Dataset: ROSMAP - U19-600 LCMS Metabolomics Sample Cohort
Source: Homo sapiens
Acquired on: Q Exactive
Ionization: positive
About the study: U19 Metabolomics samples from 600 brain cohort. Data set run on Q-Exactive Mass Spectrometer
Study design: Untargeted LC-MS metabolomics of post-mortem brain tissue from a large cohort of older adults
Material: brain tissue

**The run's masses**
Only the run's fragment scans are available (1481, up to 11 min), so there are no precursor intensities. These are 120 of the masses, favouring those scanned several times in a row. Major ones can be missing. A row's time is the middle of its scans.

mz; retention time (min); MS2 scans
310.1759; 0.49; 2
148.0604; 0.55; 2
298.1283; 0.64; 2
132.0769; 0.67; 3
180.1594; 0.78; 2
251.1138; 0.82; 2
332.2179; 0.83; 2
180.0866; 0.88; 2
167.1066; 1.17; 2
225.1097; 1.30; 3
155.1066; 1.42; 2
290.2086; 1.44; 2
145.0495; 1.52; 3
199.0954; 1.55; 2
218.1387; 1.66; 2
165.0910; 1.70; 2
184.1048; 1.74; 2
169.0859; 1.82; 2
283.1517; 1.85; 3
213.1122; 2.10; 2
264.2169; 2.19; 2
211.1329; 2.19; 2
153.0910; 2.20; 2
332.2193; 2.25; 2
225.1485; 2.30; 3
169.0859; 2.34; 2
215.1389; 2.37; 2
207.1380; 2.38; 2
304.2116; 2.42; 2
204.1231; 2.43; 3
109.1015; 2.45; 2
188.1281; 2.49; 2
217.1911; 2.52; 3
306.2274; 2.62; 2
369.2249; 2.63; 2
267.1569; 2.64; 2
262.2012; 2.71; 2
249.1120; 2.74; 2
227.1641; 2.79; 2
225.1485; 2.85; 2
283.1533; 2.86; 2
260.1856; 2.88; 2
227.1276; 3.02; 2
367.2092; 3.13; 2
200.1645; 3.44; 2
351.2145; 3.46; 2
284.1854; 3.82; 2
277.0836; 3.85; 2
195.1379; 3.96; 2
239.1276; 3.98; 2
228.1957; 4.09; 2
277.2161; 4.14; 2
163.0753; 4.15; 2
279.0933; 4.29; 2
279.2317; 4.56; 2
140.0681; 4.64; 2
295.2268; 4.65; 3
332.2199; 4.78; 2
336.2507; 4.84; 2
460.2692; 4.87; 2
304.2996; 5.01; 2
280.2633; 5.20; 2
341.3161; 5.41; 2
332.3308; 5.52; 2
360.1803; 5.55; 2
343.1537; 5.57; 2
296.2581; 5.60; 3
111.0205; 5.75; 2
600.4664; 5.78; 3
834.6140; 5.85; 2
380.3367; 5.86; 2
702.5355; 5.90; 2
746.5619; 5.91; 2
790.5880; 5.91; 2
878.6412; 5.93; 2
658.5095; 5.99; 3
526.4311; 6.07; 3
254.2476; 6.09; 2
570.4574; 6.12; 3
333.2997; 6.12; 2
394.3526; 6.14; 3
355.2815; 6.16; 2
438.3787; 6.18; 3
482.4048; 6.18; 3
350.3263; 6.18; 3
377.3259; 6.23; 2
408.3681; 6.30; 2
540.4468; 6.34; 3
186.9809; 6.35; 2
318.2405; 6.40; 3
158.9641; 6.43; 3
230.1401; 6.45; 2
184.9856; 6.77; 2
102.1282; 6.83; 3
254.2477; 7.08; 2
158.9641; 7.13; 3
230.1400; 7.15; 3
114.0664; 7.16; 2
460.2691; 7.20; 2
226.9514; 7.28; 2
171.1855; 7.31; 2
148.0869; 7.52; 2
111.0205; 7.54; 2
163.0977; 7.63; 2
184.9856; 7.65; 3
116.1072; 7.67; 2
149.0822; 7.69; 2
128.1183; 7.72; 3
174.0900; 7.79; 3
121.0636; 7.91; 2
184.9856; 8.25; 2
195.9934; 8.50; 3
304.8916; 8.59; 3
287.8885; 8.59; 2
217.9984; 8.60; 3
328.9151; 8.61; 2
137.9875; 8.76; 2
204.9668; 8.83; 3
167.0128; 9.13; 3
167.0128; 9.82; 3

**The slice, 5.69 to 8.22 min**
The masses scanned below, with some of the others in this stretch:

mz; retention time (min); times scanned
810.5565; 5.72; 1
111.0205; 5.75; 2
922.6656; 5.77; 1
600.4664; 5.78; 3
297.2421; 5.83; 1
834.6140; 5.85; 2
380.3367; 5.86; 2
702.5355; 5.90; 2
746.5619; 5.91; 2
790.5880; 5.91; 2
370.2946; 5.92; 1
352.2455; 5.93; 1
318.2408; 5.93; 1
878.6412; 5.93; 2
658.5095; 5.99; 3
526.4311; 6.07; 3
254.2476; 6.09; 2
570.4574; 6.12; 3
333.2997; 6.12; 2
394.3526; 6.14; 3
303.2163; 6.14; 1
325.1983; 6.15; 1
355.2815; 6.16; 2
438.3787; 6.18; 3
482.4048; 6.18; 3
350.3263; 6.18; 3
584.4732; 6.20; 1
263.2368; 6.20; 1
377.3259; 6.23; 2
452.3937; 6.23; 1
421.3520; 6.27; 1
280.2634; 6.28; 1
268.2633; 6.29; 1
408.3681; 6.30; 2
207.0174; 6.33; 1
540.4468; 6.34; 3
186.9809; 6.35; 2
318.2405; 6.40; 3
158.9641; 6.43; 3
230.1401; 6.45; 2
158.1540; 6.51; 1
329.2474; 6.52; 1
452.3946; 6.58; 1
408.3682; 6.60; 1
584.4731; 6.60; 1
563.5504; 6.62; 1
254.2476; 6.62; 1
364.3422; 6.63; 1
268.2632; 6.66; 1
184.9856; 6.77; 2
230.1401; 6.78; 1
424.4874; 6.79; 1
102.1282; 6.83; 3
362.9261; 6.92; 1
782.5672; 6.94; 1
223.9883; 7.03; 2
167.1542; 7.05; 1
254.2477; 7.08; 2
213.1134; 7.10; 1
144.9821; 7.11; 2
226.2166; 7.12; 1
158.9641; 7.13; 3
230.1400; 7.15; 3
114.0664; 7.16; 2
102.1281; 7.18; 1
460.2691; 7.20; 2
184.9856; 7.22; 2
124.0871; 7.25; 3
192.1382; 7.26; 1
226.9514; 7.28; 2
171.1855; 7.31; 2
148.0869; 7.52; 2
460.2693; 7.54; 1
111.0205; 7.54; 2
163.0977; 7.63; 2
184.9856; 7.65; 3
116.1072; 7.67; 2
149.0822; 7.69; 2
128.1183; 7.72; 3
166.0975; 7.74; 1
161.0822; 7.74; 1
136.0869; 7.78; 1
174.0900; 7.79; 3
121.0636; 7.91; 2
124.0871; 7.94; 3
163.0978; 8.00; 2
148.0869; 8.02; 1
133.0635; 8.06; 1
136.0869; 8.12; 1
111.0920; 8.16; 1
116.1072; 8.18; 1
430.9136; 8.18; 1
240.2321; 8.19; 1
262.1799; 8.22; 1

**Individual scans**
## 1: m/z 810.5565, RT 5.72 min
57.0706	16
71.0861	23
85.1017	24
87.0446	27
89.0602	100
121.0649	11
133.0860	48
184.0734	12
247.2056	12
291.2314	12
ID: C41H80NO14+; most likely C41H76O14 as [M+NH4]+. No structure assigned.
Ranked candidates for C41H76O14 [M+NH4]+:
CCCCCCCCCc1ccc(OCCOCCOCCOCCOCCOCCOCCOCCOCCOCCOCCOCCOCCO)cc1: 0.46
CCCCCCC(C)(C)c1ccc(OCCOCCOCCOCCOCCOCCOCCOCCOCCOCCOCCOCCOCCO)cc1: 0.07
CCC(C)CCC(CC)c1ccc(OCCOCCOCCOCCOCCOCCOCCOCCOCCOCCOCCOCCOCCO)cc1: 0.05
CCCCCC(C)(CC)c1ccc(OCCOCCOCCOCCOCCOCCOCCOCCOCCOCCOCCOCCOCCO)cc1: 0.04
not listed: 0.38
Assigned peaks:
57.0706 = C4H9+
71.0861 = C5H11+
85.1017 = C6H13+
87.0446 = C4H7O2+
89.0602 = C4H9O2+
121.0649 = C8H9O+
133.0860 = C6H13O3+
247.2056 = C17H27O+

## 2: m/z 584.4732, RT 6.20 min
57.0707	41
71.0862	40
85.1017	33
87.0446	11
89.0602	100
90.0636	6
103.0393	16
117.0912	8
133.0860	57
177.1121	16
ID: C30H66NO9+; most likely C30H62O9 as [M+NH4]+. No structure assigned.
Ranked candidates for C30H62O9 [M+NH4]+:
CCCCCCCCCCCCCCOCCOCCOCCOCCOCCOCCOCCOCCO: 0.50
not listed: 0.50
Assigned peaks:
57.0707 = C4H9+
71.0862 = C5H11+
85.1017 = C6H13+
87.0446 = C4H7O2+
89.0602 = C4H9O2+
103.0393 = C4H7O3+
117.0912 = C6H13O2+
133.0860 = C6H13O3+
177.1121 = C8H17O4+

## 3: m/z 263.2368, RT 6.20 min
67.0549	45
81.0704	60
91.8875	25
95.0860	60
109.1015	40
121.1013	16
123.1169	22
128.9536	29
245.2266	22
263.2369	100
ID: Ion formula C18H31O+; adduct and structure open.
Assigned peaks:
67.0549 = C5H7+
81.0704 = C6H9+
95.0860 = C7H11+
109.1015 = C8H13+
121.1013 = C9H13+
123.1169 = C9H15+
245.2266 = C18H29+ (H2O lost)
263.2369 = C18H31O+ (precursor)

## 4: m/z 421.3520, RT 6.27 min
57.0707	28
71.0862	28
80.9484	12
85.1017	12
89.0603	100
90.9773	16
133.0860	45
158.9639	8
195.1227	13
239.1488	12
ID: C23H49O6+; most likely C23H48O6 as [M+H]+. No structure assigned. Class: Organooxygen compounds.
Ranked candidates for C23H48O6 [M+H]+:
2-[2-[2-[2-(2-tridecoxyethoxy)ethoxy]ethoxy]ethoxy]ethanol, CCCCCCCCCCCCCOCCOCCOCCOCCOCCO: 0.48
not listed: 0.52
Assigned peaks:
57.0707 = C4H9+
71.0862 = C5H11+
85.1017 = C6H13+
195.1227 = C8H19O5+
239.1488 = C10H23O6+

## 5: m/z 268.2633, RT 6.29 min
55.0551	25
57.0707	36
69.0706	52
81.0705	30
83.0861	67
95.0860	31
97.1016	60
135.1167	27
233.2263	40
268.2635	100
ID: Ion formula C17H34NO+; adduct and structure open.
Assigned peaks:
55.0551 = C4H7+
57.0707 = C4H9+
69.0706 = C5H9+
81.0705 = C6H9+
83.0861 = C6H11+
95.0860 = C7H11+
97.1016 = C7H13+
135.1167 = C10H15+
233.2263 = C17H29+ (H2O + NH3 lost)
268.2635 = C17H34NO+ (precursor)

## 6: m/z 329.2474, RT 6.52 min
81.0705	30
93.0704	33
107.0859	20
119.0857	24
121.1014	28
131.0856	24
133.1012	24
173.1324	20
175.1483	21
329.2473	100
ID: Ion formula C22H33O2+; adduct and structure open.
Assigned peaks:
81.0705 = C6H9+
93.0704 = C7H9+
107.0859 = C8H11+
119.0857 = C9H11+
121.1014 = C9H13+
131.0856 = C10H11+
133.1012 = C10H13+
173.1324 = C13H17+
175.1483 = C13H19+
329.2473 = C22H33O2+ (precursor)

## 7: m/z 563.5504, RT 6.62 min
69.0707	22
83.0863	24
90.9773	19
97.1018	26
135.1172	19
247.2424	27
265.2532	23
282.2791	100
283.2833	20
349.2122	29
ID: Ion formula C36H71N2O2+; adduct and structure open.
Assigned peaks:
69.0707 = C5H9+
83.0863 = C6H11+
97.1018 = C7H13+
135.1172 = C10H15+
247.2424 = C18H31+
265.2532 = C18H33O+
282.2791 = C18H36NO+

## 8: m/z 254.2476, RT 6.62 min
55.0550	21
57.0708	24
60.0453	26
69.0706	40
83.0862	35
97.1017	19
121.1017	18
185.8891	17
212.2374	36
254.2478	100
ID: Ion formula C16H32NO+; adduct and structure open.
Ranked candidates:
N-[(Z)-tetradec-9-enyl]acetamide, CCCCC=CCCCCCCCCNC(C)=O as [M+H]+: 0.12
N-(3-hydroxytetradecan-2-yl)acetamide, CCCCCCCCCCCC(O)C(C)NC(C)=O as [M+H-H2O]+: 0.07
not listed: 0.81
Assigned peaks:
55.0550 = C4H7+
57.0708 = C4H9+
60.0453 = C2H6NO+
69.0706 = C5H9+
83.0862 = C6H11+
97.1017 = C7H13+
121.1017 = C9H13+
212.2374 = C14H30N+ (C2H2O lost)
254.2478 = C16H32NO+ (precursor)

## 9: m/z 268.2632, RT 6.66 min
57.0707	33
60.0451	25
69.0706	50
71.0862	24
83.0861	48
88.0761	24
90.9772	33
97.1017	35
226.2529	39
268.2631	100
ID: Ion formula C17H34NO+; adduct and structure open.
Assigned peaks:
57.0707 = C4H9+
60.0451 = C2H6NO+
69.0706 = C5H9+
71.0862 = C5H11+
83.0861 = C6H11+
88.0761 = C4H10NO+
97.1017 = C7H13+
226.2529 = C15H32N+ (C2H2O lost)
268.2631 = C17H34NO+ (precursor)

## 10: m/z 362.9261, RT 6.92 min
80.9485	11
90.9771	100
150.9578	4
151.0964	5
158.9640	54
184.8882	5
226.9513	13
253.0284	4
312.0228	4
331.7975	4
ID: Reads as salt cluster ion.

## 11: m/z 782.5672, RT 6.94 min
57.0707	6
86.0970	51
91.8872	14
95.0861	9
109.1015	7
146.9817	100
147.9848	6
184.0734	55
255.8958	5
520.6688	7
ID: C42H82NNaO8P+; most likely C42H82NO8P as [M+Na]+. No structure assigned. Class: Glycerophospholipids.
Assigned peaks:
57.0707 = C4H9+
86.0970 = C5H12N+
95.0861 = C7H11+
109.1015 = C8H13+
146.9817 = C2H5NaO4P+

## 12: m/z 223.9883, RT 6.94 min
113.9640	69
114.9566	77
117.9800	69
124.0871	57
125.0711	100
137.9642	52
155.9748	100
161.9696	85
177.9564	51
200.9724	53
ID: Reads as inorganic or metal-containing ion.

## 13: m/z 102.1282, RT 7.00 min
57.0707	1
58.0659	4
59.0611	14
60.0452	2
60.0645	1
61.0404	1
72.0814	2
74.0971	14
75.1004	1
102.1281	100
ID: Likely Triethylamine, CCN(CC)CC (C6H15N, [M+H]+). Class: Organonitrogen compounds.
Ranked candidates for C6H15N [M+H]+:
Triethylamine, CCN(CC)CC: 0.80
not listed: 0.20
Assigned peaks:
57.0707 = C4H9+ (C2H7N lost)
58.0659 = C3H8N+ (C3H8 lost)
72.0814 = C4H10N+ (C2H6 lost)
74.0971 = C4H12N+ (C2H4 lost)
102.1281 = C6H16N+ (precursor)

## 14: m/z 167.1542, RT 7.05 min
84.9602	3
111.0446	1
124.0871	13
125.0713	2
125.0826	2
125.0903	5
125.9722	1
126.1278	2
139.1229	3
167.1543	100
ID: Ion formula probably C10H19N2+. A better scan would help confirm this.

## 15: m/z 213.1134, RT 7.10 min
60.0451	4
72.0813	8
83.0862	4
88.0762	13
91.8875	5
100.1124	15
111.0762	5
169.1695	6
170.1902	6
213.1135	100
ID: Ion formula probably C12H13N4+. This ion alone may not settle the call.

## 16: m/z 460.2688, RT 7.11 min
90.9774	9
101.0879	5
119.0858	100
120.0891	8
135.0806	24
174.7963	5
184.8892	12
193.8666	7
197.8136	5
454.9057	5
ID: Ion formula probably C26H38NO6+. A better scan would help confirm this.
Assigned peaks:
119.0858 = C9H11+
135.0806 = C9H11O+

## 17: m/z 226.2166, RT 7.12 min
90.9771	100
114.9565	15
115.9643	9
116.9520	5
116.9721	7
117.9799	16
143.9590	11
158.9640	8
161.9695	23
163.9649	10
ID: Reads as inorganic or metal-containing ion.

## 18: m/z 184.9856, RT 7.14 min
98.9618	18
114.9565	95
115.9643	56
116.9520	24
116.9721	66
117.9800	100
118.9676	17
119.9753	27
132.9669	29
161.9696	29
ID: Reads as inorganic or metal-containing ion. A better scan would help confirm this.

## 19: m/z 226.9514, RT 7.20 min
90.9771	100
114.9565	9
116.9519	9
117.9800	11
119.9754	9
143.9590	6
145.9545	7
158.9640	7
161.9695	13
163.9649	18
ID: Reads as salt cluster ion.

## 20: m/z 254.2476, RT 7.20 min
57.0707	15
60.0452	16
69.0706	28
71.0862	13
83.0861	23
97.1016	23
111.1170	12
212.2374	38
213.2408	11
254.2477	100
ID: C16H32NO+; most likely C16H31NO as [M+H]+. No structure assigned.
Assigned peaks:
57.0707 = C4H9+
60.0452 = C2H6NO+
69.0706 = C5H9+
71.0862 = C5H11+
83.0861 = C6H11+
97.1016 = C7H13+
111.1170 = C8H15+
212.2374 = C14H30N+ (C2H2O lost)
254.2477 = C16H32NO+ (precursor)

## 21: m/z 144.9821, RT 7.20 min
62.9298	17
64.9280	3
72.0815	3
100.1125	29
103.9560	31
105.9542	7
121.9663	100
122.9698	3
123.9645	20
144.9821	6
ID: Reads as inorganic or metal-containing ion.

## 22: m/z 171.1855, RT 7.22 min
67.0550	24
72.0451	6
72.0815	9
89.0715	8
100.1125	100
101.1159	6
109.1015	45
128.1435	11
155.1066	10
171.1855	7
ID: C10H23N2+; most likely C10H22N2 as [M+H]+. No structure assigned.
Assigned peaks:
67.0550 = C5H7+
72.0815 = C4H10N+ (C6H13N lost)
100.1125 = C6H14N+ (C4H9N lost)
128.1435 = C8H18N+ (C2H5N lost)
171.1855 = C10H23N2+ (precursor)

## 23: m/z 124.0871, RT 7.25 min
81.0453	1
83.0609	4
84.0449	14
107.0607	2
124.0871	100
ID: Ion formula C6H10N3+; adduct and structure open.

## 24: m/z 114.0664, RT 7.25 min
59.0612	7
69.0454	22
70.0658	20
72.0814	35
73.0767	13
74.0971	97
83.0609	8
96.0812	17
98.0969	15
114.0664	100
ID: Ion formula probably C4H8N3O+. The call may need more than this one scan.

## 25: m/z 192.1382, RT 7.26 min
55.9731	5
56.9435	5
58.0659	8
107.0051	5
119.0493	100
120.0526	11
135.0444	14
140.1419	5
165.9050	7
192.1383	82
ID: Ion formula C12H18NO+; adduct and structure open. A better scan would help confirm this.
Assigned peaks:
58.0659 = C3H8N+
119.0493 = C8H7O+ (C4H11N lost)
192.1383 = C12H18NO+ (precursor)

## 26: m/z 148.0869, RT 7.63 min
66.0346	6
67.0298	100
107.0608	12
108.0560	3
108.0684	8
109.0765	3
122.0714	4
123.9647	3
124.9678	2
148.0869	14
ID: Ion formula C8H10N3+; adduct and structure open.
Ranked candidates for C8H9N3 [M+H]+:
5,7-dimethylimidazo[1,2-a]pyrimidine, Cc1cc(C)n2ccnc2n1: 0.19
not listed: 0.81
Assigned peaks:
66.0346 = C4H4N+ (C4H6N2 lost)
67.0298 = C3H3N2+ (C5H7N lost)
107.0608 = C6H7N2+ (C2H3N lost)
148.0869 = C8H10N3+ (precursor)

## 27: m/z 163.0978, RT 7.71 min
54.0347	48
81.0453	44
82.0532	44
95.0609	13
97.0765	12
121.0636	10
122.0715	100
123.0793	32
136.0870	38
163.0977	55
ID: Ion formula C8H11N4+; adduct and structure open.
Assigned peaks:
54.0347 = C3H4N+
81.0453 = C4H5N2+ (C4H6N2 lost)
95.0609 = C5H7N2+ (C3H4N2 lost)
97.0765 = C5H9N2+ (C3H2N2 lost)
121.0636 = C6H7N3+•
122.0715 = C6H8N3+ (C2H3N lost)
123.0793 = C6H9N3+•
136.0870 = C7H10N3+ (HCN lost)
163.0977 = C8H11N4+ (precursor)

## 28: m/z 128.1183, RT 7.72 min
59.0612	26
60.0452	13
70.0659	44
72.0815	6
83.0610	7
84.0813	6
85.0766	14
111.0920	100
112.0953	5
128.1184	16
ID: Ion formula C6H14N3+; adduct and structure open.
Ranked candidates for C6H13N3 [M+H]+:
2-(2-methyl-4,5-dihydroimidazol-1-yl)ethanamine, CC1=NCCN1CCN: 0.10
not listed: 0.90
Assigned peaks:
59.0612 = C2H7N2+ (C4H7N lost)
70.0659 = C4H8N+ (C2H6N2 lost)
72.0815 = C4H10N+ (C2H4N2 lost)
83.0610 = C4H7N2+ (C2H7N lost)
84.0813 = C5H10N+ (CH4N2 lost)
85.0766 = C4H9N2+ (C2H5N lost)
111.0920 = C6H11N2+ (NH3 lost)
128.1184 = C6H14N3+ (precursor)

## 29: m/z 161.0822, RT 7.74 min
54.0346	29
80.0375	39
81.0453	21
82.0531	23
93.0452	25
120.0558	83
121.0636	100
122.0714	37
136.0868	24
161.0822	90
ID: Ion formula C8H9N4+; adduct and structure open.
Assigned peaks:
54.0346 = C3H4N+
80.0375 = C4H4N2+•
81.0453 = C4H5N2+ (C4H4N2 lost)
93.0452 = C5H5N2+ (C3H4N2 lost)
120.0558 = C6H6N3+ (C2H3N lost)
121.0636 = C6H7N3+•
122.0714 = C6H8N3+ (C2HN lost)
161.0822 = C8H9N4+ (precursor)

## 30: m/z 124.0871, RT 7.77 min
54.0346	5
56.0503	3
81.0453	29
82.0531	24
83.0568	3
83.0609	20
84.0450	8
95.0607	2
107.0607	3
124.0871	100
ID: Ion formula C6H10N3+; adduct and structure open.
Assigned peaks:
54.0346 = C3H4N+ (C3H6N2 lost)
56.0503 = C3H6N+ (C3H4N2 lost)
81.0453 = C4H5N2+ (C2H5N lost)
83.0609 = C4H7N2+ (C2H3N lost)
95.0607 = C5H7N2+ (CH3N lost)
107.0607 = C6H7N2+ (NH3 lost)
124.0871 = C6H10N3+ (precursor)

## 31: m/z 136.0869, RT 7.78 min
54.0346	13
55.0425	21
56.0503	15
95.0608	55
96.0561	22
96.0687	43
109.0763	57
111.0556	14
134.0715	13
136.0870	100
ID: Ion formula C7H10N3+; adduct and structure open.
Assigned peaks:
54.0346 = C3H4N+ (C4H6N2 lost)
56.0503 = C3H6N+ (C4H4N2 lost)
95.0608 = C5H7N2+ (C2H3N lost)
96.0561 = C4H6N3+ (C3H4 lost)
109.0763 = C6H9N2+ (HCN lost)
136.0870 = C7H10N3+ (precursor)

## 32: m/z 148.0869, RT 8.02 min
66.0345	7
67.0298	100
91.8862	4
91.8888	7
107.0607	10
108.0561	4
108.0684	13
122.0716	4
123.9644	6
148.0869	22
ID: Ion formula C8H10N3+; adduct and structure open.
Ranked candidates for C8H9N3 [M+H]+:
5,7-dimethylimidazo[1,2-a]pyrimidine, Cc1cc(C)n2ccnc2n1: 0.19
not listed: 0.81
Assigned peaks:
66.0345 = C4H4N+ (C4H6N2 lost)
67.0298 = C3H3N2+ (C5H7N lost)
107.0607 = C6H7N2+ (C2H3N lost)
108.0684 = C6H8N2+•
148.0869 = C8H10N3+ (precursor)

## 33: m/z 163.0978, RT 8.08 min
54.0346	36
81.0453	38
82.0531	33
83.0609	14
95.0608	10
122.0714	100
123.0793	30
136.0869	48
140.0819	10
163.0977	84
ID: Ion formula C8H11N4+; adduct and structure open.
Assigned peaks:
54.0346 = C3H4N+
81.0453 = C4H5N2+ (C4H6N2 lost)
83.0609 = C4H7N2+ (C4H4N2 lost)
95.0608 = C5H7N2+ (C3H4N2 lost)
122.0714 = C6H8N3+ (C2H3N lost)
123.0793 = C6H9N3+•
136.0869 = C7H10N3+ (HCN lost)
163.0977 = C8H11N4+ (precursor)

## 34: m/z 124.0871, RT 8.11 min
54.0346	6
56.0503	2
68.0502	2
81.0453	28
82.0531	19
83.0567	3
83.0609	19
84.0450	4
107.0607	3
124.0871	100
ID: Ion formula C6H10N3+; adduct and structure open.
Assigned peaks:
54.0346 = C3H4N+ (C3H6N2 lost)
56.0503 = C3H6N+ (C3H4N2 lost)
68.0502 = C4H6N+ (C2H4N2 lost)
81.0453 = C4H5N2+ (C2H5N lost)
83.0609 = C4H7N2+ (C2H3N lost)
107.0607 = C6H7N2+ (NH3 lost)
124.0871 = C6H10N3+ (precursor)

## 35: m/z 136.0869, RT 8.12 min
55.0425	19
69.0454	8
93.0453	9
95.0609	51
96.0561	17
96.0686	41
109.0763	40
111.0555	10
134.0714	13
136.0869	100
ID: Ion formula C7H10N3+; adduct and structure open.
Assigned peaks:
69.0454 = C3H5N2+ (C4H5N lost)
93.0453 = C5H5N2+ (C2H5N lost)
95.0609 = C5H7N2+ (C2H3N lost)
96.0561 = C4H6N3+ (C3H4 lost)
109.0763 = C6H9N2+ (HCN lost)
136.0869 = C7H10N3+ (precursor)

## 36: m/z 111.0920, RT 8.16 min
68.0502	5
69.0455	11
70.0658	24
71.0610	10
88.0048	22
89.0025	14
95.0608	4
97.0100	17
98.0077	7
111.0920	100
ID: Ion formula C6H11N2+; adduct and structure open.
Assigned peaks:
68.0502 = C4H6N+ (C2H5N lost)
69.0455 = C3H5N2+ (C3H6 lost)
70.0658 = C4H8N+ (C2H3N lost)
71.0610 = C3H7N2+ (C3H4 lost)
95.0608 = C5H7N2+ (CH4 lost)
111.0920 = C6H11N2+ (precursor)

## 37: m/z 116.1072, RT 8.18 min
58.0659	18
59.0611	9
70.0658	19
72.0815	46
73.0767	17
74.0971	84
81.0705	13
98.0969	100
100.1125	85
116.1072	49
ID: Ion formula C6H14NO+; adduct and structure open.
Assigned peaks:
58.0659 = C3H8N+ (C3H6O lost)
70.0658 = C4H8N+ (C2H6O lost)
72.0815 = C4H10N+ (C2H4O lost)
74.0971 = C4H12N+ (C2H2O lost)
81.0705 = C6H9+ (H2O + NH3 lost)
98.0969 = C6H12N+ (H2O lost)
116.1072 = C6H14NO+ (precursor)

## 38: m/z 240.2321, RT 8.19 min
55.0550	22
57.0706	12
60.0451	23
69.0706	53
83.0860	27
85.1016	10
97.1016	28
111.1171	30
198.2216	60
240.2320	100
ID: Ion formula C15H30NO+; adduct and structure open.
Assigned peaks:
55.0550 = C4H7+
57.0706 = C4H9+
60.0451 = C2H6NO+
69.0706 = C5H9+
83.0860 = C6H11+
85.1016 = C6H13+
97.1016 = C7H13+
111.1171 = C8H15+
198.2216 = C13H28N+ (C2H2O lost)
240.2320 = C15H30NO+ (precursor)

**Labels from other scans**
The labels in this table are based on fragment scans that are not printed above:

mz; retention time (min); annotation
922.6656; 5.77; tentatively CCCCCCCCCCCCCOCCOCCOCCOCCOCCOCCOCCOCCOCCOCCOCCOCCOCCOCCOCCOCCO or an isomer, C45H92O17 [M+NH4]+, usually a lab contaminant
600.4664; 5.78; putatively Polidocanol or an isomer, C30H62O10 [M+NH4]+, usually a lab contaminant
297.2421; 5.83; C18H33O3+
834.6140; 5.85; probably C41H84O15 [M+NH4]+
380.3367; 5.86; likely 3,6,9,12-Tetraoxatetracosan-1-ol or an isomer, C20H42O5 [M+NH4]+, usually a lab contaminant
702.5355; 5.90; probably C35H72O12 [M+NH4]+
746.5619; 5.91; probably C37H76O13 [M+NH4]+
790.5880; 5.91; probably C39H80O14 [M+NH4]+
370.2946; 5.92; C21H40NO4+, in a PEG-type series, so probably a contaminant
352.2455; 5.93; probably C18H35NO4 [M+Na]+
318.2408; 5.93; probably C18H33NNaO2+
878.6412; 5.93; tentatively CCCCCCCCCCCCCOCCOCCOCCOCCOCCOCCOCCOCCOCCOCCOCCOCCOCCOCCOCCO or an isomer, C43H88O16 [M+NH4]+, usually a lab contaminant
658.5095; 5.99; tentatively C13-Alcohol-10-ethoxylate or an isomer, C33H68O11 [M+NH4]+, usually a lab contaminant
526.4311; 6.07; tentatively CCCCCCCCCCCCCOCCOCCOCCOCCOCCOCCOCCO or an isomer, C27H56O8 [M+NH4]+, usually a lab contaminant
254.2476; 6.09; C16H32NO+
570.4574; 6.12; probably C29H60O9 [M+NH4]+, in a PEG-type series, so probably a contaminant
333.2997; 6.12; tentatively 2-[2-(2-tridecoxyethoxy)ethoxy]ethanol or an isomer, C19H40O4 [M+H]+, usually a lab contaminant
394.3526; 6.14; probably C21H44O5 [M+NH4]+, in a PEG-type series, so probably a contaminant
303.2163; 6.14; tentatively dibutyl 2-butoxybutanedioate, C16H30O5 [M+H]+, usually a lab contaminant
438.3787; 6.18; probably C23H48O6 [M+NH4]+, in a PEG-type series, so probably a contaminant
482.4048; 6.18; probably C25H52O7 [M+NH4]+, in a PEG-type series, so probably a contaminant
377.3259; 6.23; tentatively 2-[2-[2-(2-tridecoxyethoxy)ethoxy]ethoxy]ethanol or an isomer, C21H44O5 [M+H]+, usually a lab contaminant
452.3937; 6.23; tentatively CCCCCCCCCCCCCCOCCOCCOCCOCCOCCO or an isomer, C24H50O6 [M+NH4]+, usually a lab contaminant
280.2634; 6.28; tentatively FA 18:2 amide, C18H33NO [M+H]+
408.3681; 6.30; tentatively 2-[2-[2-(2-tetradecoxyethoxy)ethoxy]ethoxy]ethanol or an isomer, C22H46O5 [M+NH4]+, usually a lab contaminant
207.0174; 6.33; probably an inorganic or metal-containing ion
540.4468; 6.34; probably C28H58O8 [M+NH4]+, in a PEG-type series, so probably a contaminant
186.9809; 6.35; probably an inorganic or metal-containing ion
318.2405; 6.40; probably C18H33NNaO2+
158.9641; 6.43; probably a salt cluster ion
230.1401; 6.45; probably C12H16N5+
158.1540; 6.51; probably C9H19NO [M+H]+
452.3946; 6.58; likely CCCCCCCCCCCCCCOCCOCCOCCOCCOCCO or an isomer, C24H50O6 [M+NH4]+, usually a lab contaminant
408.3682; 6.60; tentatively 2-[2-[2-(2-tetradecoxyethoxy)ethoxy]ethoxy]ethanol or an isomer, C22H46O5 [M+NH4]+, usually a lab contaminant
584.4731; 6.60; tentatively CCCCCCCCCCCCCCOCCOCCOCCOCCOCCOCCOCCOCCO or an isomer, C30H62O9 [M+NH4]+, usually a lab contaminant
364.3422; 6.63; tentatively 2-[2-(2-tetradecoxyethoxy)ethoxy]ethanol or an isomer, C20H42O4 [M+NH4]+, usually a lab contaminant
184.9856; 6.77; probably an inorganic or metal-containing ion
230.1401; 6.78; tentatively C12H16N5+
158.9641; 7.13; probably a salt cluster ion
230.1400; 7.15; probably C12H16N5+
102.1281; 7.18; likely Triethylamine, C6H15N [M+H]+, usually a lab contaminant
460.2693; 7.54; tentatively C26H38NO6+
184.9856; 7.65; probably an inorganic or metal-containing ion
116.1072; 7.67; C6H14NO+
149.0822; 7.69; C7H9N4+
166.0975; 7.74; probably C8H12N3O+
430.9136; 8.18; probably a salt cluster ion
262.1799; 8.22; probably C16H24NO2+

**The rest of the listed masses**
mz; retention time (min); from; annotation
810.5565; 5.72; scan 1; probably C41H76O14 [M+NH4]+, in a PEG-type series, so probably a contaminant
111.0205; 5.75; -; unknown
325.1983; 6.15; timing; probably [M+Na]+ of the molecule that gives 303.2163 (tentatively dibutyl 2-butoxybutanedioate), usually a lab contaminant
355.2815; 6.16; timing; probably [M+Na]+ of the molecule that gives 333.2997 (tentatively 2-[2-(2-tridecoxyethoxy)ethoxy]ethanol or an isomer), usually a lab contaminant
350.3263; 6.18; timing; probably [M+NH4]+ of the molecule that gives 333.2997 (tentatively 2-[2-(2-tridecoxyethoxy)ethoxy]ethanol or an isomer), usually a lab contaminant
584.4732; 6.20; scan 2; probably C30H62O9 [M+NH4]+, in a PEG-type series, so probably a contaminant
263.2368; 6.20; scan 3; C18H31O+
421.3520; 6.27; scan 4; probably C23H48O6 [M+H]+
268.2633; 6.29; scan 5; C17H34NO+
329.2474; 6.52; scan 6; C22H33O2+
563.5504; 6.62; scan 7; C36H71N2O2+
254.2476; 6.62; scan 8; C16H32NO+
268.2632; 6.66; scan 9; C17H34NO+
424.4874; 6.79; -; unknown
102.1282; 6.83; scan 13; likely Triethylamine, C6H15N [M+H]+, usually a lab contaminant
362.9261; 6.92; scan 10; probably a salt cluster ion
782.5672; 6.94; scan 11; probably C42H82NO8P [M+Na]+
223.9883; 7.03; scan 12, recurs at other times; probably an inorganic or metal-containing ion (perhaps background, or a peak's tail)
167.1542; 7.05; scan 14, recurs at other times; tentatively C10H19N2+ (perhaps background, or a peak's tail)
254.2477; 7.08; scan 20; probably C16H31NO [M+H]+
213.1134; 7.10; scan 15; tentatively C12H13N4+
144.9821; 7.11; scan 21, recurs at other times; probably an inorganic or metal-containing ion (perhaps background, or a peak's tail)
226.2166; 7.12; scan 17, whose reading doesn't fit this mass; unknown
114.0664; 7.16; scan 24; tentatively C4H8N3O+
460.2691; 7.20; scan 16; tentatively C26H38NO6+
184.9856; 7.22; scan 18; probably an inorganic or metal-containing ion
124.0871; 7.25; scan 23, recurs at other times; probably C6H10N3+ (perhaps background, or a peak's tail)
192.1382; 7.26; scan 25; probably C12H18NO+
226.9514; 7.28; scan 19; probably a salt cluster ion
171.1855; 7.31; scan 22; probably C10H22N2 [M+H]+
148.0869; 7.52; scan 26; C8H10N3+
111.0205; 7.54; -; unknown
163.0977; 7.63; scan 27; C8H11N4+
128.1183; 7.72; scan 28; C6H14N3+
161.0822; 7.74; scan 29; C8H9N4+
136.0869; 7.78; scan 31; C7H10N3+
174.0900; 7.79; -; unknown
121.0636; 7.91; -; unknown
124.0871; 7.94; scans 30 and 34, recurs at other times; C6H10N3+ (perhaps background, or a peak's tail)
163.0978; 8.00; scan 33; C8H11N4+
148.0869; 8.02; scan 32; C8H10N3+
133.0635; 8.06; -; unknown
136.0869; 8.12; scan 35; C7H10N3+
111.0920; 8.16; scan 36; C6H11N2+
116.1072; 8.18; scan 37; C6H14NO+
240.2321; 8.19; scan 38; C15H30NO+

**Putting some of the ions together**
- At 6.12 min, 3 masses probably come from one molecule, tentatively 2-[2-(2-tridecoxyethoxy)ethoxy]ethanol or an isomer (C19H40O4), usually a lab contaminant: 333.2997 [M+H]+, 355.2815 [M+Na]+ and 350.3263 [M+NH4]+.
- At 6.14 min, 2 masses probably come from one molecule, tentatively dibutyl 2-butoxybutanedioate (C16H30O5), usually a lab contaminant: 303.2163 [M+H]+ and 325.1983 [M+Na]+.